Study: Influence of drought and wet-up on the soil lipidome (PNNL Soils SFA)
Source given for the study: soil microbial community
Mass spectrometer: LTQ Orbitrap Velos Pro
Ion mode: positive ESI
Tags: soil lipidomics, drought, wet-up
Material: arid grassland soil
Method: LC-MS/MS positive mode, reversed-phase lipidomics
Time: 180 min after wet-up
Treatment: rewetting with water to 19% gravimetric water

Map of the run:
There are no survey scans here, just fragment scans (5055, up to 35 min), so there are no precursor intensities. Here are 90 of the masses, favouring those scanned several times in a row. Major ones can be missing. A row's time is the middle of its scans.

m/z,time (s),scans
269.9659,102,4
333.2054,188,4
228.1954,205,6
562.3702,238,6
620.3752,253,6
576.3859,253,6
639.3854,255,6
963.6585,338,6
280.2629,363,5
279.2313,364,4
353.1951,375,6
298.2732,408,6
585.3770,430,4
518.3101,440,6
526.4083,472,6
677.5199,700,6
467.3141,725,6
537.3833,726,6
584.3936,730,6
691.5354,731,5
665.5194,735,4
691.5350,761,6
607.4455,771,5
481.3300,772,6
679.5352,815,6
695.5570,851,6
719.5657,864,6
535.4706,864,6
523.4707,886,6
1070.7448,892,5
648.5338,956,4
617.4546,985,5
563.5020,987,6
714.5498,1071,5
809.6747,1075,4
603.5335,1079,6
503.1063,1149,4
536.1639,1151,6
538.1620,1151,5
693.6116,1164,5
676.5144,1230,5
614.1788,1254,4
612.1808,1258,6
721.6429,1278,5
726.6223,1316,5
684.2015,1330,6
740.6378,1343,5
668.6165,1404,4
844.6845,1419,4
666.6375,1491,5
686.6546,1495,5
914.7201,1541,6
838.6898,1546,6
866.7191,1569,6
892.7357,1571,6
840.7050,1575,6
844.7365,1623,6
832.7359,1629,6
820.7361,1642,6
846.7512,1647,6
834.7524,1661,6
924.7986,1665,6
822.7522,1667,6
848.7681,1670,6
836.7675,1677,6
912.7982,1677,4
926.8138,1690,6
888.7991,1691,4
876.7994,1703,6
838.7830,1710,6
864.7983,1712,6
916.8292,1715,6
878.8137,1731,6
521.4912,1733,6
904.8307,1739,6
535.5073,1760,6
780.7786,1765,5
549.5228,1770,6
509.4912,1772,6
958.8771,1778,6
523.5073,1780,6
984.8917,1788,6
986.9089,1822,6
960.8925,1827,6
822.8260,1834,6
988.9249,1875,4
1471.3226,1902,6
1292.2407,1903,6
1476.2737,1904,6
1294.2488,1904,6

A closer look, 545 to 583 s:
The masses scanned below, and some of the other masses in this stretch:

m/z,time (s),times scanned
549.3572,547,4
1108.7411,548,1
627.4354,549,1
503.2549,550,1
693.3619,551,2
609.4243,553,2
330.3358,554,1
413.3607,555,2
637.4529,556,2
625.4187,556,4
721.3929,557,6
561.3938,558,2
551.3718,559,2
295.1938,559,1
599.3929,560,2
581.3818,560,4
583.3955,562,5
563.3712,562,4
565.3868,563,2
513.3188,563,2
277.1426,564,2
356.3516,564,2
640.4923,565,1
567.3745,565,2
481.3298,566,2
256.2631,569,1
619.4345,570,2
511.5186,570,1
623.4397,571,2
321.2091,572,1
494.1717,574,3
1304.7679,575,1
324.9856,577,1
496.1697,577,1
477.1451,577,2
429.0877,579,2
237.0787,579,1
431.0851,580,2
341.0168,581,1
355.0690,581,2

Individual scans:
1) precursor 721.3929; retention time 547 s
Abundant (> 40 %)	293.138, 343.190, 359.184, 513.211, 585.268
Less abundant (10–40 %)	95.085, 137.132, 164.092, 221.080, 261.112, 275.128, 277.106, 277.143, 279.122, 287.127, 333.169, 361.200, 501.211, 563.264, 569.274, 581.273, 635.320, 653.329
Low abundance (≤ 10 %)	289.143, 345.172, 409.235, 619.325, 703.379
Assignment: Neutral losses: C5H8 to 653.329. Candidate ion formulas, none certain: C42H57O10+ 0.86. The first would be C42H56O10 as [M+H]+. Under C42H57O10+: assigned ions: 653.329 C37H49O10+, 635.320 C37H47O9+, 619.325 C37H47O8+, 585.268 C32H41O10+, 581.273 C33H41O9+, 569.274 C32H41O9+, 563.264 C33H39O8+, 513.211 C28H33O9+, 501.211 C27H33O9+, 409.235 C26H33O4+, 361.200 C21H29O5+, 359.184 C21H27O5+, 343.190 C21H27O4+, 333.169 C19H25O5+, 293.138 C16H21O5+, 289.143 C17H21O4+, 287.127 C17H19O4+, 279.122 C15H19O5+, 277.143 C16H21O4+, 277.106 C15H17O5+, 275.128 C16H19O4+, 261.112 C15H17O4+, 221.080 C12H13O4+, 137.132 C10H17+, 95.085 C7H11+. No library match.

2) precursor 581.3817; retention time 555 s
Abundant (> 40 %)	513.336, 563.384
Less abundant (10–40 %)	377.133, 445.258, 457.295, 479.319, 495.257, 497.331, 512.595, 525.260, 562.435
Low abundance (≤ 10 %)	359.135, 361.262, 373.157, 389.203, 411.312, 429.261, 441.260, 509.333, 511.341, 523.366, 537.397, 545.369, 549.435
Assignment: Tentative composition C36H53O6+. This scan alone may not settle the call.

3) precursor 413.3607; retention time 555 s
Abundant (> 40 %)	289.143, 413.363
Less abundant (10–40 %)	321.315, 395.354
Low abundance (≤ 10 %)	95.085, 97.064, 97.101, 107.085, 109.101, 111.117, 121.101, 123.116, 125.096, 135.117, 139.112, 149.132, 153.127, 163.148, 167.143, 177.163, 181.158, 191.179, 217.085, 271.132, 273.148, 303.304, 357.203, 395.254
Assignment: Composition C25H49O4+; not identified further. (p = 0.99).
Assigned peaks: 95.085 C7H11+ | 97.064 C6H9O+ | 97.101 C7H13+ | 107.085 C8H11+ | 109.101 C8H13+ | 111.117 C8H15+ | 121.101 C9H13+ | 123.116 C9H15+ | 125.096 C8H13O+ | 135.117 C10H15+ | 139.112 C9H15O+ | 149.132 C11H17+ | 153.127 C10H17O+ | 163.148 C12H19+ | 167.143 C11H19O+ | 177.163 C13H21+ | 181.158 C12H21O+ | 191.179 C14H23+ | 303.304 C22H39+ | 321.315 C22H41O+ loss of C3H8O3 | 413.363 C25H49O4+ (precursor)

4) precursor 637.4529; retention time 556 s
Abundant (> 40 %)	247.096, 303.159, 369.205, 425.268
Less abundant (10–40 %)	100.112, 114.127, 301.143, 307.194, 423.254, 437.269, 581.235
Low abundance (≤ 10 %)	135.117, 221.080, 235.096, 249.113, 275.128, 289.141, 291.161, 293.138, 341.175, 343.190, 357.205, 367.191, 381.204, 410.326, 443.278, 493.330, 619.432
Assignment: By mass alone: 135.117 C10H15+, 114.127 C7H16N+, 100.112 C6H14N+. No confident formula. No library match.

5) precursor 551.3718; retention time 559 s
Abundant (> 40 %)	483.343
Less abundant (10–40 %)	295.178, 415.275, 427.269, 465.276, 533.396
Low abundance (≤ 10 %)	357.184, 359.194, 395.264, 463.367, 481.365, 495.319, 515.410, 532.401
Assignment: Tentative composition C35H51O5+. This scan alone may not settle the call. Some main peaks are unassigned, so the spectrum may be mixed.

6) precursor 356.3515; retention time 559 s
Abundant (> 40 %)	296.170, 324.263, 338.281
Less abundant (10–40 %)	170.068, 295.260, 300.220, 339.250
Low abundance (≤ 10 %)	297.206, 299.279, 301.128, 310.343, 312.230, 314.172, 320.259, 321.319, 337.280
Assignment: Tentative composition C22H46NO2+. Some main peaks are unassigned, so the spectrum may be mixed.

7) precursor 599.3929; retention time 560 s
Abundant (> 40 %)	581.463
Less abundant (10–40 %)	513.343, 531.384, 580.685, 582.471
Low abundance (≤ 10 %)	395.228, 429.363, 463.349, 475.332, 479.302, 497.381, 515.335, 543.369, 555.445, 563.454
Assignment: Tentative composition C36H55O7+. This scan alone may not settle the call. Some main peaks are unassigned, so the spectrum may be mixed.

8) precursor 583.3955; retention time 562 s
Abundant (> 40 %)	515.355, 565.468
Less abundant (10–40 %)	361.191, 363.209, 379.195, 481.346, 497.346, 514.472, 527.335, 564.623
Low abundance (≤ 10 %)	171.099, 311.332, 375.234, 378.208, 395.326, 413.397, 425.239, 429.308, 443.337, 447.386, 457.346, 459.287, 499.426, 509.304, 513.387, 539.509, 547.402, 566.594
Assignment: Tentative composition C36H55O6+. This scan alone may not settle the call. Some main peaks are unassigned, so the spectrum may be mixed.

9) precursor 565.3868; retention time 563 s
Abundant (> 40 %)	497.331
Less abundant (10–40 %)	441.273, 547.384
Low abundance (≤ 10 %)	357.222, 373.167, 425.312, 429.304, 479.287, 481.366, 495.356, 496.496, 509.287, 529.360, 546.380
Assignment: Tentative composition C36H53O5+. This scan alone may not settle the call. Some main peaks are unassigned, so the spectrum may be mixed.

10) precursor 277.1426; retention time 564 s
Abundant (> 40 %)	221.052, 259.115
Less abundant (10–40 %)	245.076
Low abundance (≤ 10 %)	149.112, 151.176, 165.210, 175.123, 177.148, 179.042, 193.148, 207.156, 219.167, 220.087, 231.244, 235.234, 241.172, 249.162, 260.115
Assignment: Composition C16H21O4+; not identified further. This scan alone may not settle the call. Some main peaks are unassigned, so the spectrum may be mixed.

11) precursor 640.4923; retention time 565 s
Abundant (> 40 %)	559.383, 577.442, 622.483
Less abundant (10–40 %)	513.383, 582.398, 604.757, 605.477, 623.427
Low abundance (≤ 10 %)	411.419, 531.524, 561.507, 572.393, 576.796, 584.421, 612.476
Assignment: Tentative composition C40H66NO5+. Some main peaks are unassigned, so the spectrum may be mixed.

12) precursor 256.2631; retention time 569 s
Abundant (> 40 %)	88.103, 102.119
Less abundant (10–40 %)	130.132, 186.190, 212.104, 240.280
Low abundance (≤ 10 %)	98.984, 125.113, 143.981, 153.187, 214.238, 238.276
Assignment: Tentative composition C16H34NO+. This scan alone may not settle the call. Some main peaks are unassigned, so the spectrum may be mixed.

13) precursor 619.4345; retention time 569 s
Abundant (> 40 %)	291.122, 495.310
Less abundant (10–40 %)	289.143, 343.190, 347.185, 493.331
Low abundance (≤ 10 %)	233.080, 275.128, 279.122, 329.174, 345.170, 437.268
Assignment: Candidate ion formulas, none certain: C40H59O5+ 0.71. The first would be C40H58O5 as [M+H]+. Under C40H59O5+: fragments: 495.310 C31H43O5+, 493.331 C32H45O4+, 347.185 C20H27O5+, 345.170 C20H25O5+, 343.190 C21H27O4+, 329.174 C20H25O4+, 291.122 C16H19O5+, 289.143 C17H21O4+, 233.080 C13H13O4+. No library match.

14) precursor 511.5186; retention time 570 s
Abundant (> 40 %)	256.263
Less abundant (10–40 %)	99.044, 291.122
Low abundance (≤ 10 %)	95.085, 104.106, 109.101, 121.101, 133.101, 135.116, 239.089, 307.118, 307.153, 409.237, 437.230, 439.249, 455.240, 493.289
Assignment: Tentative composition C32H67N2O2+. (p = 0.64).
Assigned peaks: 99.044 C5H7O2+ | 104.106 C5H14NO+ | 135.116 C10H15+ | 256.263 C16H34NO+

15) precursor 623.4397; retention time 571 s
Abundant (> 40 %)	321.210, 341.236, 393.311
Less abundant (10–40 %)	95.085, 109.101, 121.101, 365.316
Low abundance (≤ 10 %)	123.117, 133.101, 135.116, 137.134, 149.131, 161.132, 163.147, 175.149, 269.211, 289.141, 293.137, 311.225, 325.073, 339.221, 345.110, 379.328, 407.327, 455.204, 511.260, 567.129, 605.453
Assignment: Tentative composition C38H59N2O5+. This scan alone may not settle the call.

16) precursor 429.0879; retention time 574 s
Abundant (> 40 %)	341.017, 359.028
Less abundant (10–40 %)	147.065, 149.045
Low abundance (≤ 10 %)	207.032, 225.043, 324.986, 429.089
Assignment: Likely siloxane background ion. (p = 0.95)

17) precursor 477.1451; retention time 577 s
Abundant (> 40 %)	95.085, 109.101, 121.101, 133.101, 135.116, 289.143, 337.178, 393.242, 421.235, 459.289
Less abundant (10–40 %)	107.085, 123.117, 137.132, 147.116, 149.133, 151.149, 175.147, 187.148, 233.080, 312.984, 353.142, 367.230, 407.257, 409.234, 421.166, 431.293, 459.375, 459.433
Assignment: By mass alone: 147.116 C11H15+, 137.132 C10H17+, 135.116 C10H15+, 133.101 C10H13+, 123.117 C9H15+, 121.101 C9H13+, 109.101 C8H13+, 107.085 C8H11+, 95.085 C7H11+. No confident formula. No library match.

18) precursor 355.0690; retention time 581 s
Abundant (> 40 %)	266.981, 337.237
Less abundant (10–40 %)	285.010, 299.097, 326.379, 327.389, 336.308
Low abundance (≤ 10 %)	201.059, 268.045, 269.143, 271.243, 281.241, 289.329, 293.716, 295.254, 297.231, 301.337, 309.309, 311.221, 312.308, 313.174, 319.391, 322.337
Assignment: Likely siloxane background ion. This scan alone may not settle the call. (p = 0.93)

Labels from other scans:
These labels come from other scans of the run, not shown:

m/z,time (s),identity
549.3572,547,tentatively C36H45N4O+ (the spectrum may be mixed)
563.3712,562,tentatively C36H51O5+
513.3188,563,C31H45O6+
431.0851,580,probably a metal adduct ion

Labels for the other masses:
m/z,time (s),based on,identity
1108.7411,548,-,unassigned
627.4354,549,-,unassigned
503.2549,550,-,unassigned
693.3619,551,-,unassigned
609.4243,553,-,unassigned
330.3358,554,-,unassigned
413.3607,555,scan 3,C25H49O4+
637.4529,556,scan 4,unassigned
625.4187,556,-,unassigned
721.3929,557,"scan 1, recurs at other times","unassigned (perhaps background, or a peak's tail)"
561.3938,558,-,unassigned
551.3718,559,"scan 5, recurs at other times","tentatively C35H51O5+ (the spectrum may be mixed) (perhaps background, or a peak's tail)"
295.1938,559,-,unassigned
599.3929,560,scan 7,tentatively C36H55O7+ (the spectrum may be mixed)
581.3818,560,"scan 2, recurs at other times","tentatively C36H53O6+ (perhaps background, or a peak's tail)"
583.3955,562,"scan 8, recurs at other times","tentatively C36H55O6+ (the spectrum may be mixed) (perhaps background, or a peak's tail)"
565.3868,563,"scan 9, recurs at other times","tentatively C36H53O5+ (the spectrum may be mixed) (perhaps background, or a peak's tail)"
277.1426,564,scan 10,probably C16H21O4+ (the spectrum may be mixed)
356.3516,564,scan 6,tentatively C22H46NO2+ (the spectrum may be mixed)
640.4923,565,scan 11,tentatively C40H66NO5+ (the spectrum may be mixed)
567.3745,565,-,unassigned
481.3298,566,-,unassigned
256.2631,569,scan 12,tentatively C16H34NO+ (the spectrum may be mixed)
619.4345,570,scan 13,unassigned
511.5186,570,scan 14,tentatively C32H67N2O2+
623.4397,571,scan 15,tentatively C38H59N2O5+
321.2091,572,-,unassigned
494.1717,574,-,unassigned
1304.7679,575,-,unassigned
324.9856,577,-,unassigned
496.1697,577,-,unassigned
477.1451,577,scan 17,unassigned
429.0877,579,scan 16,probably a siloxane background ion
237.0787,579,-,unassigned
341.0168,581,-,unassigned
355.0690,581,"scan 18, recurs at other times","probably a siloxane background ion (perhaps background, or a peak's tail)"